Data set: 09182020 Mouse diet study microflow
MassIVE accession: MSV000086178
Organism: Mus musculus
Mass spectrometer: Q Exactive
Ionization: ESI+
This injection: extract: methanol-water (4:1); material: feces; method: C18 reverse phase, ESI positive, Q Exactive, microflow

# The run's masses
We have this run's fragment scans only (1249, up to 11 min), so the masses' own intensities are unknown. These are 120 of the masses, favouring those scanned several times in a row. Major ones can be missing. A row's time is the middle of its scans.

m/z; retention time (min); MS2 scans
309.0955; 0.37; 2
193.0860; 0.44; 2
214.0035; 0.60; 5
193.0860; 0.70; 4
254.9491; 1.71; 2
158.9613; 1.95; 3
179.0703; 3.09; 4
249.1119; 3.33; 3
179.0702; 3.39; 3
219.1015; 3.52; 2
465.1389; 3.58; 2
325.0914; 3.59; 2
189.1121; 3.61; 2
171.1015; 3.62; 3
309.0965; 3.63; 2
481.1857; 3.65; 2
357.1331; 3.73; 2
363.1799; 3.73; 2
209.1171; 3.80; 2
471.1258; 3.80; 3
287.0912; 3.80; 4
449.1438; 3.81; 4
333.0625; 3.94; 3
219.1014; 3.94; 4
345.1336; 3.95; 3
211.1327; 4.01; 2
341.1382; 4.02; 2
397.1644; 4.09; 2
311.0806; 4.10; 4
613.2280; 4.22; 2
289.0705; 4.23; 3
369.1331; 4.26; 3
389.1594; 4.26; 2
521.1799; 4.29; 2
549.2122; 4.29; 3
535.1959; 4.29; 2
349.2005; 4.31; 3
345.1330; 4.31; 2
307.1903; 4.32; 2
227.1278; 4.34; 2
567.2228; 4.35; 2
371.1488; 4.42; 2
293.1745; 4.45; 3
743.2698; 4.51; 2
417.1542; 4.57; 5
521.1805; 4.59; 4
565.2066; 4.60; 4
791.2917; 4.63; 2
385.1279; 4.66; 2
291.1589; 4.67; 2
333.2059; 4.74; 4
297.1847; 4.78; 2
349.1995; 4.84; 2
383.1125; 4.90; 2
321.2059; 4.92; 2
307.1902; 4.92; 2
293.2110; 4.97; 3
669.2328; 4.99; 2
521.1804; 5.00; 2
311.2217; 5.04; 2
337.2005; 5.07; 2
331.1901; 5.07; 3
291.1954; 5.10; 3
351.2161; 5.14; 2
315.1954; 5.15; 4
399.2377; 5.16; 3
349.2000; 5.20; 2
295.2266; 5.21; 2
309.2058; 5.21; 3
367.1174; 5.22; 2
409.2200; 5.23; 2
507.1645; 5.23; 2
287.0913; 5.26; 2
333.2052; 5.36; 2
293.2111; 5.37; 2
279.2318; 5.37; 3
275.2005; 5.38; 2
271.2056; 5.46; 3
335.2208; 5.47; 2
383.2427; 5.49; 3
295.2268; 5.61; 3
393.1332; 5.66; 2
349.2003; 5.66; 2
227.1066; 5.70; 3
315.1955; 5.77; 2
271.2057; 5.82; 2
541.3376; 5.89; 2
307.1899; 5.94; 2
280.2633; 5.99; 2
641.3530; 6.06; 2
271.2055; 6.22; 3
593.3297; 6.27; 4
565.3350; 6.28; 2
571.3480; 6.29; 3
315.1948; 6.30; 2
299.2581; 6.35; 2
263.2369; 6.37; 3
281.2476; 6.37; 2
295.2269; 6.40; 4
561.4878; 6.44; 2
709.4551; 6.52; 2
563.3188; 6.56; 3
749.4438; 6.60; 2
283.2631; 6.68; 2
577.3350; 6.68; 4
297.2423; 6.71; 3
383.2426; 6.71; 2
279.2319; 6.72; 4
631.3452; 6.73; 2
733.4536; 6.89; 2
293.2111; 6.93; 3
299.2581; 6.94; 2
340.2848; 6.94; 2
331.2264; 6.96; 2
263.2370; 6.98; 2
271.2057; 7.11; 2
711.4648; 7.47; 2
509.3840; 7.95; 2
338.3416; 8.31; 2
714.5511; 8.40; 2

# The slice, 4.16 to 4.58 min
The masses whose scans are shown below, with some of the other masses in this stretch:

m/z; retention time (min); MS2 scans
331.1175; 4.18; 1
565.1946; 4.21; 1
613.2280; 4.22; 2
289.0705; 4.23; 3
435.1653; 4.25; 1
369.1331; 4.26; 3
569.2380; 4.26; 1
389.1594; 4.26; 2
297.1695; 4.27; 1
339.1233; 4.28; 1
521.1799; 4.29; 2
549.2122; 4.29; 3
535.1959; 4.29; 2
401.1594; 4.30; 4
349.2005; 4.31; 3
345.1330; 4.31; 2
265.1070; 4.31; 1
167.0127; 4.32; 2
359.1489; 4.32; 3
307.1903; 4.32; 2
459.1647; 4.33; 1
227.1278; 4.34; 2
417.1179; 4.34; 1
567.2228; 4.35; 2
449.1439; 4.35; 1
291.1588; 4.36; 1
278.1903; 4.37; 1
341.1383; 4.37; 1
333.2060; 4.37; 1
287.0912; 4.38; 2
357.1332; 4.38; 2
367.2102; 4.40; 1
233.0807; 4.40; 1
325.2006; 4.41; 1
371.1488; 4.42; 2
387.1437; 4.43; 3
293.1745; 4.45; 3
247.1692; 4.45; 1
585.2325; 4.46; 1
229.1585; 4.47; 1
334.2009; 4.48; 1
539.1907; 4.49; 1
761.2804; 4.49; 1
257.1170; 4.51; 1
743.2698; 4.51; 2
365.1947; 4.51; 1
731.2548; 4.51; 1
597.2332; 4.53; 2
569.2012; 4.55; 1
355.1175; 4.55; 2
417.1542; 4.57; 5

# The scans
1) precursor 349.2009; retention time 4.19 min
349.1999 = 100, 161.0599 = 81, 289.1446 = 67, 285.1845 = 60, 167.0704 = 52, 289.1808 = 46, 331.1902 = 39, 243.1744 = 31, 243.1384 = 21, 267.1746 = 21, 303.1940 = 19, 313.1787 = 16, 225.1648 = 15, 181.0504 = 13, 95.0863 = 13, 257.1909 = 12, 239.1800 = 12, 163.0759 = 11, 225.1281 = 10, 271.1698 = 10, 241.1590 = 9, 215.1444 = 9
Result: Likely formula C20H28O5 ([M+H]+, ion C20H29O5+).
Peak assignments:
  349.1999 precursor
  331.1902 C20H27O4+
  289.1808 C18H25O3+
  289.1446 C17H21O4+
  271.1698 C18H23O2+
  267.1746 C19H23O+
  257.1909 C18H25O+
  243.1744 C17H23O+
  243.1384 C16H19O2+
  241.1590 C17H21O+
  239.1800 C18H23+
  225.1648 C17H21+
  215.1444 C15H19O+
  181.0504 C9H9O4+
  167.0704 C9H11O3+
  163.0759 C10H11O2+
  161.0599 C10H9O2+
  95.0863 C7H11+

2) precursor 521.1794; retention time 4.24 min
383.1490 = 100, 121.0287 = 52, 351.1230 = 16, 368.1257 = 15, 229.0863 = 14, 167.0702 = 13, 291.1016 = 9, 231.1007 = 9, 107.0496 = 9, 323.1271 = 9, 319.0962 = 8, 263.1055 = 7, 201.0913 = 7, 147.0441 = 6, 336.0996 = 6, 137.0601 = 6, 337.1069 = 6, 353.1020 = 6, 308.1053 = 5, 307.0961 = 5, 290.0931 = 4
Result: Likely formula C29H28O9 ([M+H]+, ion C29H29O9+).
Peak assignments:
  383.1490 C22H23O6+
  368.1257 C21H20O6+•
  353.1020 C20H17O6+
  351.1230 C21H19O5+
  337.1069 C20H17O5+
  291.1016 C19H15O3+
  229.0863 C14H13O3+
  201.0913 C13H13O2+
  167.0702 C9H11O3+
  147.0441 C9H7O2+
  137.0601 C8H9O2+
  121.0287 C7H5O2+
  107.0496 C7H7O+

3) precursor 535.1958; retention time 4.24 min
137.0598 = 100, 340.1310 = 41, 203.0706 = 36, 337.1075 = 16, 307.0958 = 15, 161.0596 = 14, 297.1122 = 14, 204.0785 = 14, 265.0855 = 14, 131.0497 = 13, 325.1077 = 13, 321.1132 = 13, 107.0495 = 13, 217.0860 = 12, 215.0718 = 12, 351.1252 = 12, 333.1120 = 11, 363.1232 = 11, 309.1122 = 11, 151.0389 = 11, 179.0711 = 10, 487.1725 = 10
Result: Likely formula C30H30O9 ([M+H]+, ion C30H31O9+).
Possible structures for C30H30O9 [M+H]+ (probability):
  COc1cc(C2Oc3c(OC)cc(C4Oc5c(OC)cc(C=CC=O)cc5C4CO)cc3C2CO)ccc1O (8%)
  COc1cc(C=C(CO)Oc2ccc(C3Oc4c(OC)cc(C=CC=O)cc4C3CO)cc2OC)ccc1O (in silico) (6%)
  COC(=O)C=Cc1ccc(OC(CO)C(Oc2ccc(C=CC(=O)OC)cc2)c2ccc(O)c(OC)c2)cc1 (3%)
  other (83%)
Peak assignments:
  363.1232 C22H19O5+
  340.1310 C20H20O5+•
  337.1075 C20H17O5+
  333.1120 C21H17O4+
  325.1077 C19H17O5+
  321.1132 C20H17O4+
  309.1122 C19H17O4+
  297.1122 C18H17O4+
  217.0860 C13H13O3+
  204.0785 C12H12O3+•
  203.0706 C12H11O3+
  179.0711 C10H11O3+
  161.0596 C10H9O2+
  151.0389 C8H7O3+
  137.0598 C8H9O2+
  131.0497 C9H7O+
  107.0495 C7H7O+

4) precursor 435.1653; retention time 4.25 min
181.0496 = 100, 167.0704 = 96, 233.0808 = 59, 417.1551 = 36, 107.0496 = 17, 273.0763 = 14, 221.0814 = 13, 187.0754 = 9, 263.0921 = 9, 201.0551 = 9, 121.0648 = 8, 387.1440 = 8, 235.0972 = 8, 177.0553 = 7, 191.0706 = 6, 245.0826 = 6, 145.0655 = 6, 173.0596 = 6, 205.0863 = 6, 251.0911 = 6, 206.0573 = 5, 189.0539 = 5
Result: Likely formula C22H26O9 ([M+H]+, ion C22H27O9+).
Possible structures for C22H26O9 [M+H]+ (probability):
  Ciwujiatone, COc1cc(C(=O)C2COC(c3cc(OC)c(O)c(OC)c3)C2CO)cc(OC)c1O (45%)
  COc1cc(C2OCC3C2COC3(O)c2cc(OC)c(O)c(OC)c2)cc(OC)c1O (in silico) (3%)
  other (52%)
Peak assignments:
  417.1551 C22H25O8+
  387.1440 C21H23O7+
  273.0763 C15H13O5+
  263.0921 C14H15O5+
  251.0911 C13H15O5+
  235.0972 C13H15O4+
  233.0808 C13H13O4+
  221.0814 C12H13O4+
  205.0863 C12H13O3+
  201.0551 C12H9O3+
  191.0706 C11H11O3+
  187.0754 C12H11O2+
  181.0496 C9H9O4+
  177.0553 C10H9O3+
  173.0596 C11H9O2+
  167.0704 C9H11O3+
  145.0655 C10H9O+
  121.0648 C8H9O+
  107.0496 C7H7O+

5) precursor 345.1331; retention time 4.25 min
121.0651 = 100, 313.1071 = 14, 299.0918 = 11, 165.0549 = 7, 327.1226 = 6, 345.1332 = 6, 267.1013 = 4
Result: Likely formula C19H20O6 ([M+H]+, ion C19H21O6+).
Peak assignments:
  345.1332 precursor
  327.1226 C19H19O5+
  313.1071 C18H17O5+
  299.0918 C17H15O5+
  267.1013 C17H15O3+
  165.0549 C9H9O3+
  121.0651 C8H9O+

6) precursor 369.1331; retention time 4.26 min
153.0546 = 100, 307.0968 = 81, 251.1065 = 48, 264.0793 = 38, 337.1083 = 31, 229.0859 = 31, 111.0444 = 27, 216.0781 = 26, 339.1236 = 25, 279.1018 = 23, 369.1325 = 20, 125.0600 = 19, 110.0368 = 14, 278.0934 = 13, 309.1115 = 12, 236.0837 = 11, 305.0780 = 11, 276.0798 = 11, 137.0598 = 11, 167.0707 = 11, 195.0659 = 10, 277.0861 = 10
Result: Likely formula C21H20O6 ([M+H]+, ion C21H21O6+).
Peak assignments:
  369.1325 precursor
  339.1236 C20H19O5+
  337.1083 C20H17O5+
  307.0968 C19H15O4+
  279.1018 C18H15O3+
  278.0934 C18H14O3+•
  277.0861 C18H13O3+
  264.0793 C17H12O3+•
  251.1065 C17H15O2+
  236.0837 C16H12O2+•
  229.0859 C14H13O3+
  216.0781 C13H12O3+•
  195.0659 C10H11O4+
  167.0707 C9H11O3+
  153.0546 C8H9O3+
  137.0598 C8H9O2+
  125.0600 C7H9O2+
  111.0444 C6H7O2+
  110.0368 C6H6O2+•

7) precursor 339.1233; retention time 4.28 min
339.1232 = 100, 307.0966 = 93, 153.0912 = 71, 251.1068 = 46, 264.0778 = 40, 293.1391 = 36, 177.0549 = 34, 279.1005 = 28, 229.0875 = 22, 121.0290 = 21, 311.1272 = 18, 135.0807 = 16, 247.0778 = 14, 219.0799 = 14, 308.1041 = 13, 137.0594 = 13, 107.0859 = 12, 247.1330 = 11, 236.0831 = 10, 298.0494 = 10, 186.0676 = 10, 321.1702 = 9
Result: Tentative composition C20H19O5+. Possibly formed in the source.
Peak assignments:
  339.1232 precursor
  308.1041 C19H16O4+•
  307.0966 C19H15O4+
  264.0778 C17H12O3+•
  251.1068 C17H15O2+
  236.0831 C16H12O2+•
  219.0799 C16H11O+
  186.0676 C12H10O2+•
  177.0549 C10H9O3+
  153.0912 C9H13O2+
  137.0594 C8H9O2+
  135.0807 C9H11O+
  121.0290 C7H5O2+
  107.0859 C8H11+

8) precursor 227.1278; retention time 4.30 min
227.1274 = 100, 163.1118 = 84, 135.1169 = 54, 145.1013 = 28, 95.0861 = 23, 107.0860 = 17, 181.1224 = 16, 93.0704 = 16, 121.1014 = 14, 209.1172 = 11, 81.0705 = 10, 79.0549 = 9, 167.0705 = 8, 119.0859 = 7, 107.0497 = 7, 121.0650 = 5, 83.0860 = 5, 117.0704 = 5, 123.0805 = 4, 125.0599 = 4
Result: Likely formula C12H18O4 ([M+H]+, ion C12H19O4+).
Peak assignments:
  227.1274 precursor
  209.1172 C12H17O3+
  181.1224 C11H17O2+
  167.0705 C9H11O3+
  163.1118 C11H15O+
  145.1013 C11H13+
  135.1169 C10H15+
  125.0599 C7H9O2+
  123.0805 C8H11O+
  121.1014 C9H13+
  121.0650 C8H9O+
  119.0859 C9H11+
  117.0704 C9H9+
  107.0860 C8H11+
  107.0497 C7H7O+
  95.0861 C7H11+
  93.0704 C7H9+
  83.0860 C6H11+
  81.0705 C6H9+
  79.0549 C6H7+

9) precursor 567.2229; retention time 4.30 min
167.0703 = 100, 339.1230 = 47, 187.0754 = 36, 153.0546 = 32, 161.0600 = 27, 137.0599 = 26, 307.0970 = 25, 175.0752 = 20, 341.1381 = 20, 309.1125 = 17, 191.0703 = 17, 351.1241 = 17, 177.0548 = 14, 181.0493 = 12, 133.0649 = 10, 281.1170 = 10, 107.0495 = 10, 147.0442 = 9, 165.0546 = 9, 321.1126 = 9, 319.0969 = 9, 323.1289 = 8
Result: Tentative composition C31H35O10+.
Peak assignments:
  351.1241 C21H19O5+
  341.1381 C20H21O5+
  339.1230 C20H19O5+
  323.1289 C20H19O4+
  321.1126 C20H17O4+
  319.0969 C20H15O4+
  309.1125 C19H17O4+
  307.0970 C19H15O4+
  281.1170 C18H17O3+
  191.0703 C11H11O3+
  187.0754 C12H11O2+
  181.0493 C9H9O4+
  177.0548 C10H9O3+
  175.0752 C11H11O2+
  167.0703 C9H11O3+
  165.0546 C9H9O3+
  161.0600 C10H9O2+
  153.0546 C8H9O3+
  147.0442 C9H7O2+
  137.0599 C8H9O2+
  133.0649 C9H9O+
  107.0495 C7H7O+

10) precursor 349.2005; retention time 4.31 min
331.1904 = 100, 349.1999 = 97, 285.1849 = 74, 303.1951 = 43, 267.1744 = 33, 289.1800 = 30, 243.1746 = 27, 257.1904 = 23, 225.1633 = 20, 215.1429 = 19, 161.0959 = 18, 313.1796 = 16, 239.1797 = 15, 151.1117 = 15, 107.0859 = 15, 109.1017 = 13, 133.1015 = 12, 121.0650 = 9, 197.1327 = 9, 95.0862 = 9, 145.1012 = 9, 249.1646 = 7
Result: Likely formula C20H28O5 ([M+H]+, ion C20H29O5+).
Peak assignments:
  349.1999 precursor
  331.1904 C20H27O4+
  313.1796 C20H25O3+
  303.1951 C19H27O3+
  289.1800 C18H25O3+
  285.1849 C19H25O2+
  267.1744 C19H23O+
  257.1904 C18H25O+
  249.1646 C19H21+
  243.1746 C17H23O+
  239.1797 C18H23+
  225.1633 C17H21+
  215.1429 C15H19O+
  197.1327 C15H17+
  161.0959 C11H13O+
  151.1117 C10H15O+
  145.1012 C11H13+
  133.1015 C10H13+
  121.0650 C8H9O+
  109.1017 C8H13+
  107.0859 C8H11+
  95.0862 C7H11+

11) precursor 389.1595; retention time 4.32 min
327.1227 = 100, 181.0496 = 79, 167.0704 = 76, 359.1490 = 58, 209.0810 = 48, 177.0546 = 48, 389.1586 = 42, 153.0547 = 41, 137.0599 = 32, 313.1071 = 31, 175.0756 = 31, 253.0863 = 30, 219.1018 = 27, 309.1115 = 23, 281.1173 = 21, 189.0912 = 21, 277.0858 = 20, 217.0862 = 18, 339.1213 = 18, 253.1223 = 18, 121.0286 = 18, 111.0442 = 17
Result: The ion is C21H25O7+.
Peak assignments:
  389.1586 precursor
  359.1490 C20H23O6+
  327.1227 C19H19O5+
  313.1071 C18H17O5+
  281.1173 C18H17O3+
  277.0858 C18H13O3+
  253.1223 C17H17O2+
  253.0863 C16H13O3+
  219.1018 C13H15O3+
  217.0862 C13H13O3+
  209.0810 C11H13O4+
  189.0912 C12H13O2+
  181.0496 C9H9O4+
  177.0546 C10H9O3+
  175.0756 C11H11O2+
  167.0704 C9H11O3+
  153.0547 C8H9O3+
  137.0599 C8H9O2+
  121.0286 C7H5O2+
  111.0442 C6H7O2+

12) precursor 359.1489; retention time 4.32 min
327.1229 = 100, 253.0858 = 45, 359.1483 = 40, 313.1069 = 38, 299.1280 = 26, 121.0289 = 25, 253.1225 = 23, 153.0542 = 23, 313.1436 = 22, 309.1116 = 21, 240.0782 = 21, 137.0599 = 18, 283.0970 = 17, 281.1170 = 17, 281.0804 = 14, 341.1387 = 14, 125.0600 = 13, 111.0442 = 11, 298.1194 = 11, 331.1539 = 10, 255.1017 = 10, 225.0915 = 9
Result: The ion is C20H23O6+.
Peak assignments:
  359.1483 precursor
  341.1387 C20H21O5+
  331.1539 C19H23O5+
  327.1229 C19H19O5+
  313.1436 C19H21O4+
  313.1069 C18H17O5+
  299.1280 C18H19O4+
  283.0970 C17H15O4+
  281.1170 C18H17O3+
  281.0804 C17H13O4+
  255.1017 C16H15O3+
  253.1225 C17H17O2+
  253.0858 C16H13O3+
  240.0782 C15H12O3+•
  225.0915 C15H13O2+
  153.0542 C8H9O3+
  137.0599 C8H9O2+
  125.0600 C7H9O2+
  121.0289 C7H5O2+
  111.0442 C6H7O2+

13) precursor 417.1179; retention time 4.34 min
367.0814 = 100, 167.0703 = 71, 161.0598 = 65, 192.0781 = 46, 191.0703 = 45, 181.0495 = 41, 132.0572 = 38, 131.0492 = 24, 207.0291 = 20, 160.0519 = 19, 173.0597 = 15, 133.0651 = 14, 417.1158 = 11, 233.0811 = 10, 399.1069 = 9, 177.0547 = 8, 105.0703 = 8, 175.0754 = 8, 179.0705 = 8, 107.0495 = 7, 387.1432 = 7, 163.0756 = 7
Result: Tentatively Cleomiscosin C, COc1cc(C2Oc3c(OC)cc4ccc(=O)oc4c3OC2CO)cc(OC)c1O or a related isomer (C21H20O9, [M+H]+).
Possible structures for C21H20O9 [M+H]+ (probability):
  Cleomiscosin C, COc1cc(C2Oc3c(OC)cc4ccc(=O)oc4c3OC2CO)cc(OC)c1O (23%)
  Clemiscosin D, COc1cc(C2Oc3c(c(OC)cc4ccc(=O)oc34)OC2CO)cc(OC)c1O (10%)
  Aleuritin, COc1cc(C2Oc3c(OC)cc4oc(=O)ccc4c3OC2CO)cc(OC)c1O (4%)
  other (63%)
Peak assignments:
  417.1158 precursor
  367.0814 C20H15O7+
  233.0811 C13H13O4+
  207.0291 C10H7O5+
  192.0781 C11H12O3+•
  191.0703 C11H11O3+
  181.0495 C9H9O4+
  179.0705 C10H11O3+
  177.0547 C10H9O3+
  175.0754 C11H11O2+
  173.0597 C11H9O2+
  167.0703 C9H11O3+
  163.0756 C10H11O2+
  161.0598 C10H9O2+
  160.0519 C10H8O2+•
  133.0651 C9H9O+
  132.0572 C9H8O+•
  131.0492 C9H7O+
  107.0495 C7H7O+
  105.0703 C8H9+

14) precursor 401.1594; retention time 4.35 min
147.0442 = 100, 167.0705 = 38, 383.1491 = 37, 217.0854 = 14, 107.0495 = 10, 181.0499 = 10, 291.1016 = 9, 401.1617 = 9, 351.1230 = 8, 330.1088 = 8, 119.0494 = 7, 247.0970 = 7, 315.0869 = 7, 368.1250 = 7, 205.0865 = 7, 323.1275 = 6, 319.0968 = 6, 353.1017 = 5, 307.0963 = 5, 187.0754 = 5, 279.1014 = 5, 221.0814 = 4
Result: The ion is C22H25O7+.
Peak assignments:
  401.1617 precursor
  383.1491 C22H23O6+
  351.1230 C21H19O5+
  323.1275 C20H19O4+
  319.0968 C20H15O4+
  315.0869 C17H15O6+
  307.0963 C19H15O4+
  291.1016 C19H15O3+
  279.1014 C18H15O3+
  247.0970 C14H15O4+
  221.0814 C12H13O4+
  205.0865 C12H13O3+
  187.0754 C12H11O2+
  181.0499 C9H9O4+
  167.0705 C9H11O3+
  147.0442 C9H7O2+
  119.0494 C8H7O+
  107.0495 C7H7O+

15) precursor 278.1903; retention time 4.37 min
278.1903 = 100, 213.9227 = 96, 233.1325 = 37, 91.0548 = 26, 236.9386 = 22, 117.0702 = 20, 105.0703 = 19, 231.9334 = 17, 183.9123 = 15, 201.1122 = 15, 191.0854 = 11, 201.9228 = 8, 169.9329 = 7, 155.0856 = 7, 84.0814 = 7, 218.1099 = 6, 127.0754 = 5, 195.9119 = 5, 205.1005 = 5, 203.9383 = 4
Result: The ion is C20H24N+.

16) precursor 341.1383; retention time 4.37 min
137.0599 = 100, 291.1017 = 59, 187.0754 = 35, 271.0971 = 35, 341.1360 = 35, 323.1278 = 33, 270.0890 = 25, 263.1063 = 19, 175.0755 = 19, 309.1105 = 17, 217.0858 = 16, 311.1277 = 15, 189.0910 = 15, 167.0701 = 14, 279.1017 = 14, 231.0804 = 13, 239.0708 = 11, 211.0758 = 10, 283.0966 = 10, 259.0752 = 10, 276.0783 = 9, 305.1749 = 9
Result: The ion is C20H21O5+.
Peak assignments:
  341.1360 precursor
  323.1278 C20H19O4+
  311.1277 C19H19O4+
  291.1017 C19H15O3+
  283.0966 C17H15O4+
  279.1017 C18H15O3+
  271.0971 C16H15O4+
  270.0890 C16H14O4+•
  263.1063 C18H15O2+
  259.0752 C18H11O2+
  239.0708 C15H11O3+
  231.0804 C17H11O+
  217.0858 C13H13O3+
  211.0758 C14H11O2+
  189.0910 C12H13O2+
  187.0754 C12H11O2+
  175.0755 C11H11O2+
  167.0701 C9H11O3+
  137.0599 C8H9O2+

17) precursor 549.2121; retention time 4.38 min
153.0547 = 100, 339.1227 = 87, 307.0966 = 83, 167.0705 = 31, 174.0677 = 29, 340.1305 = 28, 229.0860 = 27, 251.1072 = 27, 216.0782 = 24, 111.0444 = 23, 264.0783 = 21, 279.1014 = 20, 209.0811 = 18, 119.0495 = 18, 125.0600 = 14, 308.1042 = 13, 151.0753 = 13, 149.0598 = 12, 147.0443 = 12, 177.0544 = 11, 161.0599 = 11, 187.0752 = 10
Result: Tentative composition C31H33O9+.
Peak assignments:
  340.1305 C20H20O5+•
  339.1227 C20H19O5+
  308.1042 C19H16O4+•
  307.0966 C19H15O4+
  279.1014 C18H15O3+
  264.0783 C17H12O3+•
  251.1072 C17H15O2+
  229.0860 C14H13O3+
  216.0782 C13H12O3+•
  209.0811 C11H13O4+
  187.0752 C12H11O2+
  177.0544 C10H9O3+
  174.0677 C11H10O2+•
  167.0705 C9H11O3+
  161.0599 C10H9O2+
  153.0547 C8H9O3+
  151.0753 C9H11O2+
  149.0598 C9H9O2+
  147.0443 C9H7O2+
  125.0600 C7H9O2+
  119.0495 C8H7O+
  111.0444 C6H7O2+

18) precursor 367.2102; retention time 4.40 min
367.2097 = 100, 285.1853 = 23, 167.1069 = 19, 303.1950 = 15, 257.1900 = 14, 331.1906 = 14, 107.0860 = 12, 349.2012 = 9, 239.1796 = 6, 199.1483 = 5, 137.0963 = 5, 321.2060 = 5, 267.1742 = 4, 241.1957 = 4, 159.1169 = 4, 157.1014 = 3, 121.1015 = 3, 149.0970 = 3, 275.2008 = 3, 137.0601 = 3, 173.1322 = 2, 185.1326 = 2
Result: Ranked ion formulas (unconfirmed): C19H28N4NaO2+, score 0.13. Losses from the precursor: H2O to 349.2012, 2 H2O to 331.1906, CH2O2 to 321.2060, CH2O2 + H2O to 303.1950. Fragments with one fitting formula: 167.1069 C10H15O2+, 159.1169 C12H15+, 157.1014 C12H13+, 137.0963 C9H13O+, 137.0601 C8H9O2+, 121.1015 C9H13+, 107.0860 C8H11+.

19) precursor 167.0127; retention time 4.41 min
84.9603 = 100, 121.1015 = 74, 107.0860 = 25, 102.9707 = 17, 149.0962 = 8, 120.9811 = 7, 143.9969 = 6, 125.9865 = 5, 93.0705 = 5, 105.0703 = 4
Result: Reads as inorganic or metal-containing ion. A better scan would help confirm this.

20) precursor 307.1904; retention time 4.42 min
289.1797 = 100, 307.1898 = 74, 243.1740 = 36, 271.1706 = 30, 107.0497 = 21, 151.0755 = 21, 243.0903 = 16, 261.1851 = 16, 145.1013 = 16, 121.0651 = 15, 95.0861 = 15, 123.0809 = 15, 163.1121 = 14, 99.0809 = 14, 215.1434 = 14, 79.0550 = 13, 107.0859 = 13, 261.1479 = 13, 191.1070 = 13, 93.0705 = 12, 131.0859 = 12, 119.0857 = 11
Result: The ion is C18H27O4+.
Peak assignments:
  307.1898 precursor
  289.1797 C18H25O3+
  271.1706 C18H23O2+
  261.1851 C17H25O2+
  243.1740 C17H23O+
  215.1434 C15H19O+
  191.1070 C12H15O2+
  163.1121 C11H15O+
  151.0755 C9H11O2+
  145.1013 C11H13+
  131.0859 C10H11+
  123.0809 C8H11O+
  121.0651 C8H9O+
  119.0857 C9H11+
  107.0859 C8H11+
  107.0497 C7H7O+
  99.0809 C6H11O+
  95.0861 C7H11+
  93.0705 C7H9+
  79.0550 C6H7+

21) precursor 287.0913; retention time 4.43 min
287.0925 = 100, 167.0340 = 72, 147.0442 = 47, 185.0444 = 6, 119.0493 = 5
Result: Sakuranetin, COc1cc(O)c2c(c1)OC(c1ccc(O)cc1)CC2=O or a close isomer (C16H14O5, [M+H]+).
Possible structures for C16H14O5 [M+H]+ (probability):
  Sakuranetin, COc1cc(O)c2c(c1)OC(c1ccc(O)cc1)CC2=O (37%)
  other (63%)
Peak assignments:
  287.0925 precursor
  185.0444 C8H9O5+
  167.0340 C8H7O4+
  147.0442 C9H7O2+
  119.0493 C8H7O+

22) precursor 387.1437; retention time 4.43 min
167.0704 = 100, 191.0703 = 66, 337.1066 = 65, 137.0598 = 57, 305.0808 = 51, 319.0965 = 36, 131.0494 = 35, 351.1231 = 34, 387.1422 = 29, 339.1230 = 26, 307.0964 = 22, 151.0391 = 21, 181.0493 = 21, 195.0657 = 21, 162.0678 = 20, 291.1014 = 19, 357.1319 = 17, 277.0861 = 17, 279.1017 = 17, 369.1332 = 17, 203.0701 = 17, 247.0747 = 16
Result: The ion is C21H23O7+.
Peak assignments:
  387.1422 precursor
  369.1332 C21H21O6+
  351.1231 C21H19O5+
  339.1230 C20H19O5+
  319.0965 C20H15O4+
  307.0964 C19H15O4+
  305.0808 C19H13O4+
  291.1014 C19H15O3+
  279.1017 C18H15O3+
  277.0861 C18H13O3+
  203.0701 C12H11O3+
  195.0657 C10H11O4+
  191.0703 C11H11O3+
  181.0493 C9H9O4+
  167.0704 C9H11O3+
  162.0678 C10H10O2+•
  151.0391 C8H7O3+
  137.0598 C8H9O2+
  131.0494 C9H7O+

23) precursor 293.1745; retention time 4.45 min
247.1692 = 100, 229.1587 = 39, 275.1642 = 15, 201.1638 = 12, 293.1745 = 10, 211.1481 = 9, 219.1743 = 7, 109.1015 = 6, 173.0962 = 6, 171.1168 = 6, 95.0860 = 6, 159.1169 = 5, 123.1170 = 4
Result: The ion is C17H25O4+.
Peak assignments:
  293.1745 precursor
  275.1642 C17H23O3+
  247.1692 C16H23O2+
  229.1587 C16H21O+
  219.1743 C15H23O+
  211.1481 C16H19+
  201.1638 C15H21+
  173.0962 C12H13O+
  171.1168 C13H15+
  159.1169 C12H15+
  123.1170 C9H15+
  109.1015 C8H13+
  95.0860 C7H11+

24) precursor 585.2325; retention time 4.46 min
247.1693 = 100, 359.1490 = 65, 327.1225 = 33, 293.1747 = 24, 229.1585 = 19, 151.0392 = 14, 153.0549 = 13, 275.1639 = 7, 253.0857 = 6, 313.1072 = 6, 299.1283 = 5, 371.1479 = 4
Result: Tentative composition C31H37O11+.
Peak assignments:
  359.1490 C20H23O6+
  327.1225 C19H19O5+
  313.1072 C18H17O5+
  299.1283 C18H19O4+
  293.1747 C17H25O4+
  275.1639 C17H23O3+
  253.0857 C16H13O3+
  247.1693 C16H23O2+
  229.1585 C16H21O+
  153.0549 C8H9O3+
  151.0392 C8H7O3+

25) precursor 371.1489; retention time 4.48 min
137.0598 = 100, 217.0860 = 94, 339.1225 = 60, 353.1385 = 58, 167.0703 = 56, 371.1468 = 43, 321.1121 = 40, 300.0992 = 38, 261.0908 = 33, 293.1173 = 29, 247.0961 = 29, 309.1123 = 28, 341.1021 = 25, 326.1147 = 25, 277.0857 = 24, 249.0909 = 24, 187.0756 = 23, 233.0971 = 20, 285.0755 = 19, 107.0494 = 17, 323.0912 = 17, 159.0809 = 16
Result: The ion is C21H23O6+.
Peak assignments:
  371.1468 precursor
  353.1385 C21H21O5+
  341.1021 C19H17O6+
  339.1225 C20H19O5+
  326.1147 C19H18O5+•
  323.0912 C19H15O5+
  321.1121 C20H17O4+
  309.1123 C19H17O4+
  300.0992 C17H16O5+•
  293.1173 C19H17O3+
  285.0755 C16H13O5+
  277.0857 C18H13O3+
  261.0908 C18H13O2+
  249.0909 C17H13O2+
  247.0961 C14H15O4+
  233.0971 C17H13O+
  217.0860 C13H13O3+
  187.0756 C12H11O2+
  167.0703 C9H11O3+
  159.0809 C11H11O+
  137.0598 C8H9O2+
  107.0494 C7H7O+

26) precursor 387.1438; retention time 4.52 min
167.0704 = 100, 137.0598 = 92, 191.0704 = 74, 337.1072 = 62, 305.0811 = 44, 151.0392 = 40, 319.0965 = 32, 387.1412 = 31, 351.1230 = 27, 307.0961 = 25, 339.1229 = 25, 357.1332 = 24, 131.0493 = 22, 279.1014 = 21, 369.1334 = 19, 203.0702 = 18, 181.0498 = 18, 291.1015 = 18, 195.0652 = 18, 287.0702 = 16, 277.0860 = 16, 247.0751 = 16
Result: The ion is C21H23O7+.
Peak assignments:
  387.1412 precursor
  369.1334 C21H21O6+
  357.1332 C20H21O6+
  351.1230 C21H19O5+
  339.1229 C20H19O5+
  337.1072 C20H17O5+
  319.0965 C20H15O4+
  305.0811 C19H13O4+
  291.1015 C19H15O3+
  287.0702 C19H11O3+
  279.1014 C18H15O3+
  277.0860 C18H13O3+
  203.0702 C12H11O3+
  195.0652 C10H11O4+
  191.0704 C11H11O3+
  181.0498 C9H9O4+
  167.0704 C9H11O3+
  151.0392 C8H7O3+
  137.0598 C8H9O2+
  131.0493 C9H7O+

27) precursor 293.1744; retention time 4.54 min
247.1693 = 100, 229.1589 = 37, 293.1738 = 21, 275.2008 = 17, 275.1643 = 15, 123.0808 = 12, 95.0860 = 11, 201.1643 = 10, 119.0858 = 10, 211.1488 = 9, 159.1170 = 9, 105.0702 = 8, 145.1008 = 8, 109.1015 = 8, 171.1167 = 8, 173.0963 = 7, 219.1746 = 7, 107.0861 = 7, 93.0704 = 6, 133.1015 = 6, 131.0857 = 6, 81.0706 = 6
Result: Likely formula C17H24O4 ([M+H]+, ion C17H25O4+).
Possible structures for C17H24O4 [M+H]+ (probability):
  Aquilarabietic acid K, CC1(C(=O)O)CCCC2(C)C3CCC(=O)CC3C(=O)CC12 (40%)
  CC1(C(=O)O)CCCC2(C)C1CCC13OC1C(=O)CCC23 (6%)
  CC1(C(=O)O)CCCC2(C)C1CCC1=CC(=O)CCC12O (5%)
  other (49%)
Peak assignments:
  293.1738 precursor
  275.1643 C17H23O3+
  247.1693 C16H23O2+
  229.1589 C16H21O+
  219.1746 C15H23O+
  211.1488 C16H19+
  201.1643 C15H21+
  173.0963 C12H13O+
  171.1167 C13H15+
  159.1170 C12H15+
  145.1008 C11H13+
  133.1015 C10H13+
  131.0857 C10H11+
  123.0808 C8H11O+
  119.0858 C9H11+
  109.1015 C8H13+
  107.0861 C8H11+
  105.0702 C8H9+
  95.0860 C7H11+
  93.0704 C7H9+
  81.0706 C6H9+

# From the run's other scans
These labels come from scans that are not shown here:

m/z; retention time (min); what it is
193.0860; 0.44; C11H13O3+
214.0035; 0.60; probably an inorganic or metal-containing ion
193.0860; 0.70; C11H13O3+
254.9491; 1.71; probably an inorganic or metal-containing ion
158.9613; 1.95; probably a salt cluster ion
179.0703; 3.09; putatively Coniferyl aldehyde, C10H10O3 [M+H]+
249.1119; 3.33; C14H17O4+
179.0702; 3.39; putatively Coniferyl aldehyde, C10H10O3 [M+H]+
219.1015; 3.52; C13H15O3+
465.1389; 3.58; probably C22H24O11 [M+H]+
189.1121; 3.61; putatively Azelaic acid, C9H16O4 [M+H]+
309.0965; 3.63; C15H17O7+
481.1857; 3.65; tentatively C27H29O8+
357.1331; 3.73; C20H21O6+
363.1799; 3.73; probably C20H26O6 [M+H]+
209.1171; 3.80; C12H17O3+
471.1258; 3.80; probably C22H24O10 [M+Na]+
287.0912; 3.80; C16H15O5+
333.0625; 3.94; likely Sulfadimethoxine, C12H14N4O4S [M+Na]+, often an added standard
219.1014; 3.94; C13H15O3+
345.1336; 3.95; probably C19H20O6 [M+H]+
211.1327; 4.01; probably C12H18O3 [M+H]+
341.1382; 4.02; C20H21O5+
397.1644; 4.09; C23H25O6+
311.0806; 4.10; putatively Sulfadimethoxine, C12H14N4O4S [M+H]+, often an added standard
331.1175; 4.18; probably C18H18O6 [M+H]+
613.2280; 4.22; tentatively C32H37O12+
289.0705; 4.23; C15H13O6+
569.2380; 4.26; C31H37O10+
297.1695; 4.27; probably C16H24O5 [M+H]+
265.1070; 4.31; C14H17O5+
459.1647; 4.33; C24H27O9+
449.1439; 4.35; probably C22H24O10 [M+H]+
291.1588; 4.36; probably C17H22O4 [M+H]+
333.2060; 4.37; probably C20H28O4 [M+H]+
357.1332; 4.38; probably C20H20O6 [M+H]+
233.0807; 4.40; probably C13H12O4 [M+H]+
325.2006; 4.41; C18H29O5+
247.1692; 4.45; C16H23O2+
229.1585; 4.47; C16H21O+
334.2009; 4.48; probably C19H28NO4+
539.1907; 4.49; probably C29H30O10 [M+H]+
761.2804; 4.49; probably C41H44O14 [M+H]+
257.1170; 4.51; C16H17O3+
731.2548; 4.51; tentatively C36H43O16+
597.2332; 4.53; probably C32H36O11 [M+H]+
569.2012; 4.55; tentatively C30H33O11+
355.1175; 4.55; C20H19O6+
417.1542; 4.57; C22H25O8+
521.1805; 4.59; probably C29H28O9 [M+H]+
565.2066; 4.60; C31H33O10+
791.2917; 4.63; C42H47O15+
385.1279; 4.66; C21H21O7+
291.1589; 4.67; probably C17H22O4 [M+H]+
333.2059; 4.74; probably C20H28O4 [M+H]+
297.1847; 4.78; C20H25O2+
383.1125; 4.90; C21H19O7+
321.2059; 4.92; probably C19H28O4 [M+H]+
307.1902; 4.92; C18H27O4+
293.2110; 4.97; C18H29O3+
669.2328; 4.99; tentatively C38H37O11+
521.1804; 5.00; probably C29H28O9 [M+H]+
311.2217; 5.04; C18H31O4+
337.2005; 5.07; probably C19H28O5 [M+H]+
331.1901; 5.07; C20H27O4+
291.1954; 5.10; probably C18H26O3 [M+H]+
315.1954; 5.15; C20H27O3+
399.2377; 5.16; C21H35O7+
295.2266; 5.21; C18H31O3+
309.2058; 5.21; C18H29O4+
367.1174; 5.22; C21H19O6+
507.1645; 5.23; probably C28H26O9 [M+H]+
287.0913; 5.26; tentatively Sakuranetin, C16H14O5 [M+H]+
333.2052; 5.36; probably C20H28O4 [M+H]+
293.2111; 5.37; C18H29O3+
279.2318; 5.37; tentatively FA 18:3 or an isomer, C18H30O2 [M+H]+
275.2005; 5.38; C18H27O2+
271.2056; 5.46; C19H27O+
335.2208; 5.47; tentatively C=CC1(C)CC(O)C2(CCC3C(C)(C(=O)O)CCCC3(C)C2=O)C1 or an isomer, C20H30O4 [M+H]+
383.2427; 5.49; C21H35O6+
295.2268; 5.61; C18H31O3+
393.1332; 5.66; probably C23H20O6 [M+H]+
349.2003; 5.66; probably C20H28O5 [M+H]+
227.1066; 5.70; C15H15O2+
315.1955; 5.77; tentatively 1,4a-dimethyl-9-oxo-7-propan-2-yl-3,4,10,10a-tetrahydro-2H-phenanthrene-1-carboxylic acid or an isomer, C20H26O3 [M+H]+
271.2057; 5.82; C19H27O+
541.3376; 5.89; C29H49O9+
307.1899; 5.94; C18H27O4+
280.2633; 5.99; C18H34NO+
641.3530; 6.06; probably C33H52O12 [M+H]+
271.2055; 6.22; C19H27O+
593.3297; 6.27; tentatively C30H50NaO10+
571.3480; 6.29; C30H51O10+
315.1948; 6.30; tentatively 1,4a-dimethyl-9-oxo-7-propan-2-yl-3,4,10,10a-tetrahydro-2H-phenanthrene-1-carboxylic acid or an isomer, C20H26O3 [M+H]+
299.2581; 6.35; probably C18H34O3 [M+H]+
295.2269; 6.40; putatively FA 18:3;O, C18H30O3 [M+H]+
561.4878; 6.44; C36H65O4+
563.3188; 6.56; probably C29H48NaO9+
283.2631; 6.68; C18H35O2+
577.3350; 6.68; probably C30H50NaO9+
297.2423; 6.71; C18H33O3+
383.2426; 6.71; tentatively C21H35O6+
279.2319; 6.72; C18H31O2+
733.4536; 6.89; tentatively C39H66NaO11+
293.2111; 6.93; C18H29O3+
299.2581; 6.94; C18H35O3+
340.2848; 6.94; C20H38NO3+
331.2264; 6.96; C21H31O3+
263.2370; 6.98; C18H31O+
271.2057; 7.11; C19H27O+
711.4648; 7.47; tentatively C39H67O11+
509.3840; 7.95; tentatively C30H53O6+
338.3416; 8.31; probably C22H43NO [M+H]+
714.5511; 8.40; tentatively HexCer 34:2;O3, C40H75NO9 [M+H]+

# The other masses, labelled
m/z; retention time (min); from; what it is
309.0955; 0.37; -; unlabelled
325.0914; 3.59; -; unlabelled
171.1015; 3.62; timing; probably [M+H-H2O]+ of the molecule that gives 189.1121 (putatively Azelaic acid)
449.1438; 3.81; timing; probably [M+H]+ of the molecule that gives 471.1258 (C22H24O10)
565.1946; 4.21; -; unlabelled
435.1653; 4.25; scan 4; probably C22H26O9 [M+H]+
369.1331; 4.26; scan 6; probably C21H20O6 [M+H]+
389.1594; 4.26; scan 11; C21H25O7+
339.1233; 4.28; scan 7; tentatively C20H19O5+
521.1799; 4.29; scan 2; probably C29H28O9 [M+H]+
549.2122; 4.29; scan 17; tentatively C31H33O9+
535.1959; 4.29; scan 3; probably C30H30O9 [M+H]+
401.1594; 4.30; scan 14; C22H25O7+
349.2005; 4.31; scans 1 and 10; probably C20H28O5 [M+H]+
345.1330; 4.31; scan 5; probably C19H20O6 [M+H]+
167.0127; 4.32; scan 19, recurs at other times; probably an inorganic or metal-containing ion (perhaps background, or a peak's tail)
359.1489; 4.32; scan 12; C20H23O6+
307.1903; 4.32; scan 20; C18H27O4+
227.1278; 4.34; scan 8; probably C12H18O4 [M+H]+
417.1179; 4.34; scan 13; tentatively Cleomiscosin C or an isomer, C21H20O9 [M+H]+
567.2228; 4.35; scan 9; tentatively C31H35O10+
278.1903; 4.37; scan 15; probably C20H24N+
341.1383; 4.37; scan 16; C20H21O5+
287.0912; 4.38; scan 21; Sakuranetin or an isomer, C16H14O5 [M+H]+
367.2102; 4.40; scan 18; unlabelled
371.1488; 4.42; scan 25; C21H23O6+
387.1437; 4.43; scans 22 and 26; C21H23O7+
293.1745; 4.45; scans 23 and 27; probably C17H24O4 [M+H]+
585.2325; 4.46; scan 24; tentatively C31H37O11+
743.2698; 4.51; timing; probably [M+H-H2O]+ of the molecule that gives 761.2804 (C41H44O14)
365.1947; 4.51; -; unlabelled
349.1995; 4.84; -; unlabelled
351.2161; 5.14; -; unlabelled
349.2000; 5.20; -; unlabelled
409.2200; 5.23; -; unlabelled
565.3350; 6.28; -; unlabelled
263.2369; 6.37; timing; probably [M+H-2H2O]+ of the molecule that gives 299.2581 (C18H34O3)
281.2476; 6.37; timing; probably [M+H-H2O]+ of the molecule that gives 299.2581 (C18H34O3)
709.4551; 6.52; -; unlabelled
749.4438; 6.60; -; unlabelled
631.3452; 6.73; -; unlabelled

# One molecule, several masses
- At 3.61 min, 2 masses probably come from one molecule, putatively Azelaic acid (C9H16O4): 189.1121 [M+H]+ and 171.1015 [M+H-H2O]+.
- At 3.80 min, 2 masses probably come from one molecule, C22H24O10: 471.1258 [M+Na]+ and 449.1438 [M+H]+.
- At 4.49 min, 2 masses probably come from one molecule, C41H44O14: 761.2804 [M+H]+ and 743.2698 [M+H-H2O]+.
- At 6.35 min, 3 masses probably come from one molecule, C18H34O3: 299.2581 [M+H]+, 281.2476 [M+H-H2O]+ and 263.2369 [M+H-2H2O]+.